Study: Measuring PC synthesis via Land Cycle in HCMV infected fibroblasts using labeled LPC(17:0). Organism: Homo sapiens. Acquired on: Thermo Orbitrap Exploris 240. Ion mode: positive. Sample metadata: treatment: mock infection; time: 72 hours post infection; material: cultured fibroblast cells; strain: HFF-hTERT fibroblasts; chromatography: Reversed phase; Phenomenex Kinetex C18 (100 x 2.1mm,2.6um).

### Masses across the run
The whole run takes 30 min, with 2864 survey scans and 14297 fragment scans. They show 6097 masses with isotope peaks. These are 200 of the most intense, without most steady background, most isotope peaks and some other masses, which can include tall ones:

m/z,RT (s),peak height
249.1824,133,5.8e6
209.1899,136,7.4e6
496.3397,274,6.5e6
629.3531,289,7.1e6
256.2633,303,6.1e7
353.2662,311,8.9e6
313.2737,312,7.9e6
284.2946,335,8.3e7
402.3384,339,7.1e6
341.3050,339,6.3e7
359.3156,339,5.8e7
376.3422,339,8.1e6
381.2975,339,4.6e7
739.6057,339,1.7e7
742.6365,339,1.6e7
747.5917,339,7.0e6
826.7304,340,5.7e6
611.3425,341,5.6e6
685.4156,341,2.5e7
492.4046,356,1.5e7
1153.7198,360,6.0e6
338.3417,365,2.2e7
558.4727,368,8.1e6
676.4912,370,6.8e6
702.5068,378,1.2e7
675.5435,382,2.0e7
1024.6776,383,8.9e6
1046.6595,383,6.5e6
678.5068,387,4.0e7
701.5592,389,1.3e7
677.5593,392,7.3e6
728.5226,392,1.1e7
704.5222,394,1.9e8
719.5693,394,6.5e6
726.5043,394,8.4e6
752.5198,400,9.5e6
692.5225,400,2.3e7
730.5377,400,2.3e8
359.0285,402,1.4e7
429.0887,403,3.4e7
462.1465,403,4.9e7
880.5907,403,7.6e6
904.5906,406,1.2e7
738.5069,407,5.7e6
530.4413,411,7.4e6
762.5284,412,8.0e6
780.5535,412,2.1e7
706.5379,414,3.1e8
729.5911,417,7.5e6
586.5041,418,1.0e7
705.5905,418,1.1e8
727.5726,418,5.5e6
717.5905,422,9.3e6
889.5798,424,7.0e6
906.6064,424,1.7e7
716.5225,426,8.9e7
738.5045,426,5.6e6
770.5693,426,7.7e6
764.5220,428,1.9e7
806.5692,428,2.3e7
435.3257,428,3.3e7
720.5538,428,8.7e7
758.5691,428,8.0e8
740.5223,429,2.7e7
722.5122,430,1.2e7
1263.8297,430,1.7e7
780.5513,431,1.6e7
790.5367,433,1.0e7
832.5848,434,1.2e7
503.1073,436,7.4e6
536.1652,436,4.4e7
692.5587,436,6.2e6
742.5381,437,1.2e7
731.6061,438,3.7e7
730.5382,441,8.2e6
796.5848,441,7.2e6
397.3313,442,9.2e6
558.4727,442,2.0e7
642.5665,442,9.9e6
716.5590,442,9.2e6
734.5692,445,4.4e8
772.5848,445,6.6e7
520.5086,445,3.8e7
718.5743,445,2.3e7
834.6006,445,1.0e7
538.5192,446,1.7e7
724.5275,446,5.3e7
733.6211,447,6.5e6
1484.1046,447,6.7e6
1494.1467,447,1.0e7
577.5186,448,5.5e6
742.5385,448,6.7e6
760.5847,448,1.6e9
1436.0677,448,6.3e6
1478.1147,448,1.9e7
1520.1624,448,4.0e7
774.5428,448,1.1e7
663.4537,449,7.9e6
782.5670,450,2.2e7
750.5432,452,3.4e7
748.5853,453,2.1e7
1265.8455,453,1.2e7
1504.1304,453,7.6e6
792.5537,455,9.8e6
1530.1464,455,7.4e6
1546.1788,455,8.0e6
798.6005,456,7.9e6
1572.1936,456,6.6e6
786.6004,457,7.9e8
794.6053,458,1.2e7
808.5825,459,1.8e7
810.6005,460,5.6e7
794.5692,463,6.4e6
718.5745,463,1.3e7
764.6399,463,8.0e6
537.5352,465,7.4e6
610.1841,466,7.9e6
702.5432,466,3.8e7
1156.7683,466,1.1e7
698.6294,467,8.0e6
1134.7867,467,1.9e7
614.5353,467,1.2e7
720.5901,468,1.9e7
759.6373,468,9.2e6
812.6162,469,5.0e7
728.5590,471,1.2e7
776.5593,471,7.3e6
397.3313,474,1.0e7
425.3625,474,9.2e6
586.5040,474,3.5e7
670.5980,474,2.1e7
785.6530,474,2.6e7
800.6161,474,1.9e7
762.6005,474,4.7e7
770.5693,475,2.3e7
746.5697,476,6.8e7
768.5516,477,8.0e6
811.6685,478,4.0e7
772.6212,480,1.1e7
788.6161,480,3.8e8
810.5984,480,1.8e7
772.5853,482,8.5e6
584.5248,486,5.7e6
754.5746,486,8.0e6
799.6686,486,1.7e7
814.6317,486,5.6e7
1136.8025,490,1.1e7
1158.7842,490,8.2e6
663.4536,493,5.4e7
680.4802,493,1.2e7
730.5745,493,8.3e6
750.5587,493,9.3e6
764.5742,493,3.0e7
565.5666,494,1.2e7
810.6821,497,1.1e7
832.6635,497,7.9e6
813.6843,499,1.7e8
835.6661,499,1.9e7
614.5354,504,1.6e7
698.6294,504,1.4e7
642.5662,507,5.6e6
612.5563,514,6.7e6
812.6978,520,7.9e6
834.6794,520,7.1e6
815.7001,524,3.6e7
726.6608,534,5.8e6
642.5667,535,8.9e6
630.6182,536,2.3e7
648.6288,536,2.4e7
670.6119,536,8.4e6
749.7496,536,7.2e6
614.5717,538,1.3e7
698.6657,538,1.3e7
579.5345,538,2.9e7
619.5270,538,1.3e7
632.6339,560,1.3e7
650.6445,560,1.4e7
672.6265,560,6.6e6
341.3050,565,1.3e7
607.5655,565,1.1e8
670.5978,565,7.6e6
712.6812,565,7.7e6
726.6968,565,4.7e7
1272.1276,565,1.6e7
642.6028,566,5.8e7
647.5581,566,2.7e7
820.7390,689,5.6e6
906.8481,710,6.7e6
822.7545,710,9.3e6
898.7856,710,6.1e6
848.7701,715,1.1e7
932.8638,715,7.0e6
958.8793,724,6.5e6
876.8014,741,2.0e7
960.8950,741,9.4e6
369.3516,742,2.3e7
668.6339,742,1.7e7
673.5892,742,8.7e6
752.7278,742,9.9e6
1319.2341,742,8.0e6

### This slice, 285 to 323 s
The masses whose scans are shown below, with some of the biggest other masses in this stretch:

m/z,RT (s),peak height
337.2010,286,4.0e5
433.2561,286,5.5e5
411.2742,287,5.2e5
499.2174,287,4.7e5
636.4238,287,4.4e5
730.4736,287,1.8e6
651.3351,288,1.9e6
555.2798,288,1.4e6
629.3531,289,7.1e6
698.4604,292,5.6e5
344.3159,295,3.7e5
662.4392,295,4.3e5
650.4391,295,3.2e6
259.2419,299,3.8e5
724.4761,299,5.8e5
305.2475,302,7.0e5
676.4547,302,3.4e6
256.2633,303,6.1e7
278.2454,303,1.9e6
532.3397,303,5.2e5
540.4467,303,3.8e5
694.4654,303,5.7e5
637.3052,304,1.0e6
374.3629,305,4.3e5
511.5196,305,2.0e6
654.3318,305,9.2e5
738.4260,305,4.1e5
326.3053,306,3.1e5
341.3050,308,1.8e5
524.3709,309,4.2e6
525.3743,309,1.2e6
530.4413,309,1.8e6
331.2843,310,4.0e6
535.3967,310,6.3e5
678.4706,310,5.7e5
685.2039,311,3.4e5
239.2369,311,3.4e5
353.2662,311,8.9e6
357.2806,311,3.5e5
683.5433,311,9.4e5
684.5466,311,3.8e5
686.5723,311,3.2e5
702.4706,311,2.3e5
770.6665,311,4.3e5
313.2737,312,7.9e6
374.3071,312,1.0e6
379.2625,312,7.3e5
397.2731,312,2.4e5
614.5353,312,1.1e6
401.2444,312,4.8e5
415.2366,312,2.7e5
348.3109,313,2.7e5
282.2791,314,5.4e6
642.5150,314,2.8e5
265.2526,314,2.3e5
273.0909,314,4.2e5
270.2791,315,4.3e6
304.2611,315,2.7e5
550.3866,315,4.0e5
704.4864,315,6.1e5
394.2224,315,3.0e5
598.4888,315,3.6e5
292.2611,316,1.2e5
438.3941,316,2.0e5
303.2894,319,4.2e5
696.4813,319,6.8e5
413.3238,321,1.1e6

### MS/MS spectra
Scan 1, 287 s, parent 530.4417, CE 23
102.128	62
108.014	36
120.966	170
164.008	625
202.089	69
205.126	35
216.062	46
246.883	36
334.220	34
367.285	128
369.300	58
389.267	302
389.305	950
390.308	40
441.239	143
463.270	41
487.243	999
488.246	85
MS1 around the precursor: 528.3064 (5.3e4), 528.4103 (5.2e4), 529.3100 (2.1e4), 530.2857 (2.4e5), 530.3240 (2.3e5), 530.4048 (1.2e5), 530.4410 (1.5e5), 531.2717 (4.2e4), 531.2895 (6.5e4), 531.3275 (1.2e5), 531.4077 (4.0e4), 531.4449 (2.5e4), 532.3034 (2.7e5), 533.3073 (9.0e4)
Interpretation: Ion formula probably C30H60NO6+. This scan alone may not settle the call. Much of the strong signal is not assigned to this ion. The spectrum may be mixed.

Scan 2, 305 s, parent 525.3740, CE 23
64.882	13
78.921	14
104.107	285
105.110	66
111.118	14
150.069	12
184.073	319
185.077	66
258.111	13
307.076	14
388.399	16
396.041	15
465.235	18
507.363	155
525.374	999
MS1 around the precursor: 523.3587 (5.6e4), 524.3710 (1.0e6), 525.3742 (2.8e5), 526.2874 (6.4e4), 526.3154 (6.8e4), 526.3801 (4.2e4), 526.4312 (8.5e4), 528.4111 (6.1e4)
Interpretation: Composition C26H55NO7P+; not identified further. Likely class: Glycerophospholipids. The selected precursor is its M+1 isotope peak.

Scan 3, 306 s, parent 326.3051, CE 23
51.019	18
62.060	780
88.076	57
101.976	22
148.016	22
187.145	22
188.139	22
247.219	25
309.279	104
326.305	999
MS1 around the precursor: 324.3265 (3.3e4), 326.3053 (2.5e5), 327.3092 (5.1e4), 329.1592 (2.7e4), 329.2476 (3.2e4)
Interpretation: Lipid: NAE 18:1 (C20H39NO2, [M+H]+). The chain is known only by its carbons and double bonds.
Fragment ions: 326.305: C20H40NO2+ precursor | 309.279: C20H37O2+ | 88.076: C4H10NO+ | 62.060: C2H8NO+

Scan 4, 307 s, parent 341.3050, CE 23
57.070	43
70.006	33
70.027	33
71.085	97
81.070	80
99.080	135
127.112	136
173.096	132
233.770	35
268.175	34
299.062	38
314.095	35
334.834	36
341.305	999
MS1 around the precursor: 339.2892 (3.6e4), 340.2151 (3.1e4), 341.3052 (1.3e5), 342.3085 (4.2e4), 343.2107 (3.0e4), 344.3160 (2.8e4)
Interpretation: Composition C21H41O3+; not identified further.
Fragment ions: 341.305: C21H41O3+ precursor | 127.112: C8H15O+ | 99.080: C6H11O+ | 81.070: C6H9+ | 71.085: C5H11+ | 57.070: C4H9+

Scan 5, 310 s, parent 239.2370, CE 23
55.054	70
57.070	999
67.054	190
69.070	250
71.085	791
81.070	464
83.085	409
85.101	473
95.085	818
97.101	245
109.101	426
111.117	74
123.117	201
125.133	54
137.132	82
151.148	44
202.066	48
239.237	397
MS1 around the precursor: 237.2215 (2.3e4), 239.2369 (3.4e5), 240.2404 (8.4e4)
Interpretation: Composition C16H31O+; not identified further. Likely class: Fatty Acyls. Possibly formed in the source.
Fragment ions: 239.237: C16H31O+ precursor | 151.148: C11H19+ | 137.132: C10H17+ | 125.133: C9H17+ | 123.117: C9H15+ | 111.117: C8H15+ | 109.101: C8H13+ | 97.101: C7H13+ | 95.085: C7H11+ | 85.101: C6H13+ | 83.085: C6H11+ | 81.070: C6H9+ | 71.085: C5H11+ | 69.070: C5H9+ | 67.054: C5H7+ | 57.070: C4H9+ | 55.054: C4H7+

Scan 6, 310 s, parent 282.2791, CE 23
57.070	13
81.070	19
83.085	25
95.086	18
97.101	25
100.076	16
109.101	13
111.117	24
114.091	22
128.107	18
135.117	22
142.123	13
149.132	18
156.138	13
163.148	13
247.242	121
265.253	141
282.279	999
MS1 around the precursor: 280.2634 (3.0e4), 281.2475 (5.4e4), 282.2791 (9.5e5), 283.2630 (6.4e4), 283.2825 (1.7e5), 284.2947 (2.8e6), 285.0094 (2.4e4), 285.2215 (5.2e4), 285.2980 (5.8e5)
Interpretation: A weak lead: FA 18:1 amide, C18H35NO, [M+H]+.
Fragment ions: 282.279: C18H36NO+ precursor | 265.253: C18H33O+ | 247.242: C18H31+ | 156.138: C9H18NO+ | 149.132: C11H17+ | 142.123: C8H16NO+ | 135.117: C10H15+ | 128.107: C7H14NO+ | 114.091: C6H12NO+ | 111.117: C8H15+ | 109.101: C8H13+ | 100.076: C5H10NO+ | 97.101: C7H13+ | 95.086: C7H11+ | 83.085: C6H11+ | 81.070: C6H9+ | 57.070: C4H9+

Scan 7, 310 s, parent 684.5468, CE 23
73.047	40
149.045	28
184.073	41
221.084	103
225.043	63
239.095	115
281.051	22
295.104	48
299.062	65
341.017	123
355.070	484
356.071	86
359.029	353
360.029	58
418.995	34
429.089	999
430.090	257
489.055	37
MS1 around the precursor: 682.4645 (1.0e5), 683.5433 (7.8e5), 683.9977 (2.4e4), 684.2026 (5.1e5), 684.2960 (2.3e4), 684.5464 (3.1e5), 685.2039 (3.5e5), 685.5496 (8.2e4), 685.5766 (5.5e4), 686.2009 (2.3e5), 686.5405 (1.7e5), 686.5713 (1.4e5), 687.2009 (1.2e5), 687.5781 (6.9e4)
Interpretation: Likely siloxane background ion. The spectrum may be mixed.

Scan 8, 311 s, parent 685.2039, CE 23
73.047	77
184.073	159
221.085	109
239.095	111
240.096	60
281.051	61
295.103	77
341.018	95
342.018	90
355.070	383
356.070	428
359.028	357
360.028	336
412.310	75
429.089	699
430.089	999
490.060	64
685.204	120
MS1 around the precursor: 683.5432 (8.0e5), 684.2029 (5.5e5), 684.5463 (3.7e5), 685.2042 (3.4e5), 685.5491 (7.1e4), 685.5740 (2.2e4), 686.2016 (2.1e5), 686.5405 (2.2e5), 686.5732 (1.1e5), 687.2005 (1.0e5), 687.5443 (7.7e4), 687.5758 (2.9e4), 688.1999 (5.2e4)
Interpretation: Likely siloxane background ion. The spectrum may be mixed.

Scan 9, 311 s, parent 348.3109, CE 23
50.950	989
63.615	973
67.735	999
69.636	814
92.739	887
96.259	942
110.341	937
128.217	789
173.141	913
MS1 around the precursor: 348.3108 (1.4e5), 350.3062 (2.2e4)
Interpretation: Ion formula probably C19H42NO4+. This ion alone may not settle the call.

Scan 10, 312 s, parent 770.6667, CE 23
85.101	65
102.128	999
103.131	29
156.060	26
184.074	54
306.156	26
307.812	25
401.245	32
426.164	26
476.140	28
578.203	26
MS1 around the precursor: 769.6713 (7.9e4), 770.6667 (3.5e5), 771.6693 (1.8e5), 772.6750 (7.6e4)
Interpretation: No annotation.

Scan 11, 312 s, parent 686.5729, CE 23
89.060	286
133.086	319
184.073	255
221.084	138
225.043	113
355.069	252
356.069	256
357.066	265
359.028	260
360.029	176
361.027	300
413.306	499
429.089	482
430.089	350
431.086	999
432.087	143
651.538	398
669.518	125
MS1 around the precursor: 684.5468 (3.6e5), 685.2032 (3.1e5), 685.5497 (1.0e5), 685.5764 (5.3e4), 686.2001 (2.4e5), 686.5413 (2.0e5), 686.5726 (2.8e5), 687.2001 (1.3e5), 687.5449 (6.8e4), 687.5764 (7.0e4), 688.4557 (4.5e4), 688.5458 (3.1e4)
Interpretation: No confident match or formula. The spectrum may be mixed.

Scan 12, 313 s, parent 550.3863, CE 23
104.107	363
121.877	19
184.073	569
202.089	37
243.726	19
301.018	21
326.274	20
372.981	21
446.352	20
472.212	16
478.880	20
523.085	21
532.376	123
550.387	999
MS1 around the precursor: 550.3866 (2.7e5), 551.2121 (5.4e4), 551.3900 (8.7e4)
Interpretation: LPC 20:1, C28H56NO7P, [M+H]+; lysophosphatidylcholine by its class-specific fragments. Double-bond position and branching are not determined.
Fragment ions: 550.387: C28H57NO7P+ precursor | 532.376: C28H55NO6P+ | 184.073: C5H15NO4P+ | 104.107: C5H14NO+

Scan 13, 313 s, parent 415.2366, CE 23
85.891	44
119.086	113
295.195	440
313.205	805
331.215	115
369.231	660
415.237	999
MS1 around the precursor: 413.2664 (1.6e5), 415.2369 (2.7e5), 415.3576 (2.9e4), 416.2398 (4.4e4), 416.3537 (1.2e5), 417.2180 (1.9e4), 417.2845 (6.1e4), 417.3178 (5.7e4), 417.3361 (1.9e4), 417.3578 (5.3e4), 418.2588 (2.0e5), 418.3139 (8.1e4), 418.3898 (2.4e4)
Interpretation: Neutral losses: CH2O2 to 369.231. Ranked ion formulas (unconfirmed): C18H41O6P2+ 0.22.

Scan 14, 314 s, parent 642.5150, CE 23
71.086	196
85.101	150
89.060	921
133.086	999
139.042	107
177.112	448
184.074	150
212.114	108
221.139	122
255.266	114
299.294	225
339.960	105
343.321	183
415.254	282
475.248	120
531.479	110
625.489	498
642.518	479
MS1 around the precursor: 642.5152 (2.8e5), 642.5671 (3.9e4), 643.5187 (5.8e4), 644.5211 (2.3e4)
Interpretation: Ion C33H72NO10+, likely [M+NH4]+ of C33H68O10; structure open. Likely class: Organooxygen compounds.
Fragment ions: 642.518: C33H72NO10+ precursor | 625.489: C33H69O10+ | 415.254: C18H39O10+ | 343.321: C21H43O3+ | 299.294: C19H39O2+ | 221.139: C10H21O5+ | 177.112: C8H17O4+ | 133.086: C6H13O3+ | 89.060: C4H9O2+ | 85.101: C6H13+ | 71.086: C5H11+
Candidates for C33H68O10 [M+NH4]+, with the chance of each: 51% CCCCCCCCCCCCCCCOCCOCCOCCOCCOCCOCCOCCOCCOCCO | 49% something else

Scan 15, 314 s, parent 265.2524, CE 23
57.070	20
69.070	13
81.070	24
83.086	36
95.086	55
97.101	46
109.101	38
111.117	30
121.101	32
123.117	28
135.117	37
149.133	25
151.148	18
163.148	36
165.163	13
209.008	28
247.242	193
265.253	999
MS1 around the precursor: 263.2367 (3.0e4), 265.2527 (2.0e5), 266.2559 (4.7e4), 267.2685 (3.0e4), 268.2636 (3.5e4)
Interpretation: Appears at about the same time as scan 6, and the two masses fit one molecule, C18H35NO, as [M+H]+ there and [M+H-NH3]+ here. The ion is then C18H33O+.
Fragment ions: 265.253: C18H33O+ precursor | 247.242: C18H31+ | 165.163: C12H21+ | 163.148: C12H19+ | 151.148: C11H19+ | 149.133: C11H17+ | 135.117: C10H15+ | 123.117: C9H15+ | 121.101: C9H13+ | 111.117: C8H15+ | 109.101: C8H13+ | 97.101: C7H13+ | 95.086: C7H11+ | 83.086: C6H11+ | 81.070: C6H9+ | 69.070: C5H9+ | 57.070: C4H9+

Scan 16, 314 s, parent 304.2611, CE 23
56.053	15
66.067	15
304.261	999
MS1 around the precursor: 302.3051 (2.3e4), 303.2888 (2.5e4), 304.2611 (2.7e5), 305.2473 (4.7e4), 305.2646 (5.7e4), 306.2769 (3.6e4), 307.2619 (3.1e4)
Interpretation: Appears at about the same time as scan 6, and together they fit one molecule, C18H35NO, as [M+H]+ there and [M+Na]+ here. So this ion is probably C18H35NNaO+.

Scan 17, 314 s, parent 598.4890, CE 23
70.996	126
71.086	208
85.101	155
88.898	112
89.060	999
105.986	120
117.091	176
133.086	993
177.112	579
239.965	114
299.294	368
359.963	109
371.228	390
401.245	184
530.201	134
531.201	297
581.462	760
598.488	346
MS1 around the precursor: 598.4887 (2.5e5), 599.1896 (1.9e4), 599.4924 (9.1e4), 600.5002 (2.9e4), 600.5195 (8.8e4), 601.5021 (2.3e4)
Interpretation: Ion C31H68NO9+, likely [M+NH4]+ of C31H64O9; structure open. Likely class: Organooxygen compounds.
Fragment ions: 598.488: C31H68NO9+ precursor | 581.462: C31H65O9+ | 371.228: C16H35O9+ | 299.294: C19H39O2+ | 117.091: C6H13O2+ | 85.101: C6H13+ | 71.086: C5H11+
Candidates for C31H64O9 [M+NH4]+, with the chance of each: 44% CCCCCCCCCCCCCCCOCCOCCOCCOCCOCCOCCOCCOCCO | 56% something else

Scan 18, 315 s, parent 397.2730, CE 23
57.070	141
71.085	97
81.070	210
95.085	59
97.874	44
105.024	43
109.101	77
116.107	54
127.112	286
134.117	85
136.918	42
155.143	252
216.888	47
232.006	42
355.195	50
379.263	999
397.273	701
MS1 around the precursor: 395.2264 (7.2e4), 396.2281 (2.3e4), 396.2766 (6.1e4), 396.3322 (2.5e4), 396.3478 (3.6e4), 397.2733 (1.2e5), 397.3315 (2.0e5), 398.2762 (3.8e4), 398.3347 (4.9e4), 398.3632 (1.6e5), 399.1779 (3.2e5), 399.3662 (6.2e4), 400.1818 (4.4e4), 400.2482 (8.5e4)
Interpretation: Neutral losses: H2O to 379.263. Ranked ion formulas (unconfirmed): C26H37O3+ 0.94. Assuming C26H37O3+: fragment formulas: 379.263 C26H35O2+, 155.143 C10H19O+, 127.112 C8H15O+, 109.101 C8H13+, 95.085 C7H11+, 81.070 C6H9+, 71.085 C5H11+, 57.070 C4H9+. The spectrum may be mixed.

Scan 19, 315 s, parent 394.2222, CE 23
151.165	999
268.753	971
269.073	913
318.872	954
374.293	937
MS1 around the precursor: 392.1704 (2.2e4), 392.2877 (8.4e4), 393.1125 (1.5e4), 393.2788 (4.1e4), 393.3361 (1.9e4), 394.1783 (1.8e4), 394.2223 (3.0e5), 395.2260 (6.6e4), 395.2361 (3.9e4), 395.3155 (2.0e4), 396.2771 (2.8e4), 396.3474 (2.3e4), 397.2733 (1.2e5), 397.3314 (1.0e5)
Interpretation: Ion formula probably C21H32NO6+. This ion alone may not settle the call.

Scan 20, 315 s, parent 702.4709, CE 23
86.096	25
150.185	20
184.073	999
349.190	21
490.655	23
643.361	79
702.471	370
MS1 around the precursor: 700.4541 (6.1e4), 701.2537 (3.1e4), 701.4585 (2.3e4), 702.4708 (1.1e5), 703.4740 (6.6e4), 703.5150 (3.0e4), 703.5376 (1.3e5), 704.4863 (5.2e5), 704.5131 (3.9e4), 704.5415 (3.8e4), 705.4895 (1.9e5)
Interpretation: A weak lead: PS 31:1, C37H70NO10P, [M+H-H2O]+. This scan alone may not settle the call.
Fragment ions: 702.471: C37H69NO9P+ precursor | 184.073: C5H15NO4P+

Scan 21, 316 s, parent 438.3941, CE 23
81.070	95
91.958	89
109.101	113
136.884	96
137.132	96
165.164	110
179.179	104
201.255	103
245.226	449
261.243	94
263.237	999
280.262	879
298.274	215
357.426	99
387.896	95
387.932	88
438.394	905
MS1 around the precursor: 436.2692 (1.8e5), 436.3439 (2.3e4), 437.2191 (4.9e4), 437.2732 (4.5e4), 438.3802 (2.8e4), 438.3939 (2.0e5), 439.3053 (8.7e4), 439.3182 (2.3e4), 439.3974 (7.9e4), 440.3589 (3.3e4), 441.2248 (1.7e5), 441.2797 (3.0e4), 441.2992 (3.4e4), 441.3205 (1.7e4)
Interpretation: Ion C27H52NO3+, likely [M+H]+ of C27H51NO3; structure open.
Fragment ions: 438.394: C27H52NO3+ precursor | 298.274: C18H36NO2+ | 280.262: C18H34NO+ | 263.237: C18H31O+ | 261.243: C15H33O3+ | 179.179: C13H23+ | 165.164: C12H21+ | 137.132: C10H17+ | 109.101: C8H13+ | 81.070: C6H9+

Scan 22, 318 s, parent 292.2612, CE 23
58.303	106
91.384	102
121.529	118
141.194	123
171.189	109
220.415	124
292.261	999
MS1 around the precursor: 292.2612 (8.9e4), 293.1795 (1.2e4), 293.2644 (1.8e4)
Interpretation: Ion formula probably C17H35NNaO+. This ion alone may not settle the call.

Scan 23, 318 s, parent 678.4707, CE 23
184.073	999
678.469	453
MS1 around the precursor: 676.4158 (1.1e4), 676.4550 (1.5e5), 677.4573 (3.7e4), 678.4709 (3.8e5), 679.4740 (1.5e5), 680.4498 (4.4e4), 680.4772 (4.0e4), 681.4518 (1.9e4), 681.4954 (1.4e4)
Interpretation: Likely the lipid PC 27:1;O (C35H68NO9P, [M+H]+).
Fragment ions: 678.469: C35H69NO9P+ precursor | 184.073: C5H15NO4P+

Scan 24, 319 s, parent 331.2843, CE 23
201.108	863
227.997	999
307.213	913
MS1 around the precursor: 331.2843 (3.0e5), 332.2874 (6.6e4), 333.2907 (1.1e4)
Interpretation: Ion formula probably C19H39O4+. This scan alone may not settle the call.

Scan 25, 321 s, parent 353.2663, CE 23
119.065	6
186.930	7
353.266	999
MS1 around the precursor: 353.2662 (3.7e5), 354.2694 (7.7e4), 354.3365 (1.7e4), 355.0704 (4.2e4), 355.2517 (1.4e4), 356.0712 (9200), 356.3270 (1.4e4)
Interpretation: Likely siloxane background ion. This scan alone may not settle the call.

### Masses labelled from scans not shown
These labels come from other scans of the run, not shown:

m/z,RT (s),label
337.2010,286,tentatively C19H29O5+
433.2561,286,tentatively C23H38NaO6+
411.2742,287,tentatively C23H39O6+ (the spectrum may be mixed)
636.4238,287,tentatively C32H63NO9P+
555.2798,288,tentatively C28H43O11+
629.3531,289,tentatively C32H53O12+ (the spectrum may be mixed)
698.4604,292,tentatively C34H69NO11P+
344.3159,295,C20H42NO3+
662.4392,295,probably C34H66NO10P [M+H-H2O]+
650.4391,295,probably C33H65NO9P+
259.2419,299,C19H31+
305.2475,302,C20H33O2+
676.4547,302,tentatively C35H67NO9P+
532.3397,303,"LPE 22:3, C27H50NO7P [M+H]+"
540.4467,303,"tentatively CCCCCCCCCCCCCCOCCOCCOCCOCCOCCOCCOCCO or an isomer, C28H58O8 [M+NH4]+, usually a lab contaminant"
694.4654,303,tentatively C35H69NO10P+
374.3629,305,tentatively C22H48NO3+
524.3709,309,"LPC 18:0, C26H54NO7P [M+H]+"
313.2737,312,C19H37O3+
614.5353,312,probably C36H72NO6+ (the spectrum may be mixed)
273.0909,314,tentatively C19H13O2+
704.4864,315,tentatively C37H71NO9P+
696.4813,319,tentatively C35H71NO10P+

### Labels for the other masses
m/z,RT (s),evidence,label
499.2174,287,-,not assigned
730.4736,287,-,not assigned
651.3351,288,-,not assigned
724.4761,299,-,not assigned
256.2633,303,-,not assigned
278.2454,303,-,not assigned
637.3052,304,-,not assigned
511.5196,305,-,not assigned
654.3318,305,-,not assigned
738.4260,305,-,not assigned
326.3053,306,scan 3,"NAE 18:1, C20H39NO2 [M+H]+"
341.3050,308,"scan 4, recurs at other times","C21H41O3+ (perhaps background, or a peak's tail)"
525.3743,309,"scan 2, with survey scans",probably an isotope peak of 524.3709
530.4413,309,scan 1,tentatively C30H60NO6+ (the spectrum may be mixed)
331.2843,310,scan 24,tentatively C19H39O4+
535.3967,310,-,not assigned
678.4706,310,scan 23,"likely PC 27:1;O, C35H68NO9P [M+H]+"
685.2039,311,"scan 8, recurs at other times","probably a siloxane background ion (perhaps background, or a peak's tail)"
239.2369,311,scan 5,C16H31O+
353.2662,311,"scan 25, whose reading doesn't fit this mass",not assigned
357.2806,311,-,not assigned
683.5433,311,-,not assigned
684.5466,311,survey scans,probably an isotope peak of 683.5433
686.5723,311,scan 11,not assigned
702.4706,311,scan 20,"tentatively PS 31:1, C37H70NO10P [M+H-H2O]+"
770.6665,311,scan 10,not assigned
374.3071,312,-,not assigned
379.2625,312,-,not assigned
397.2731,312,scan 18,not assigned
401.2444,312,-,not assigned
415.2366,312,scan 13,not assigned
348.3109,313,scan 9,tentatively C19H42NO4+
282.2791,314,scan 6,"tentatively FA 18:1 amide, C18H35NO [M+H]+, usually a lab contaminant"
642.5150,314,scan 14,probably C33H68O10 [M+NH4]+
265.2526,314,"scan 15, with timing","probably [M+H-NH3]+ of the molecule that gives 282.2791 (tentatively FA 18:1 amide), usually a lab contaminant"
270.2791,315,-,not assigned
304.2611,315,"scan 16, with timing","probably [M+Na]+ of the molecule that gives 282.2791 (tentatively FA 18:1 amide), usually a lab contaminant"
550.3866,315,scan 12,"LPC 20:1, C28H56NO7P [M+H]+"
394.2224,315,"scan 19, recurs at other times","tentatively C21H32NO6+ (perhaps background, or a peak's tail)"
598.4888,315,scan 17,probably C31H64O9 [M+NH4]+
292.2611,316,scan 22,tentatively C17H35NNaO+
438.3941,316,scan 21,probably C27H51NO3 [M+H]+
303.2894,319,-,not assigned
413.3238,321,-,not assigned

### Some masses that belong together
- At 314 s, 3 masses probably come from one molecule, tentatively FA 18:1 amide (C18H35NO), usually a lab contaminant: 282.2791 [M+H]+, 304.2611 [M+Na]+ and 265.2526 [M+H-NH3]+.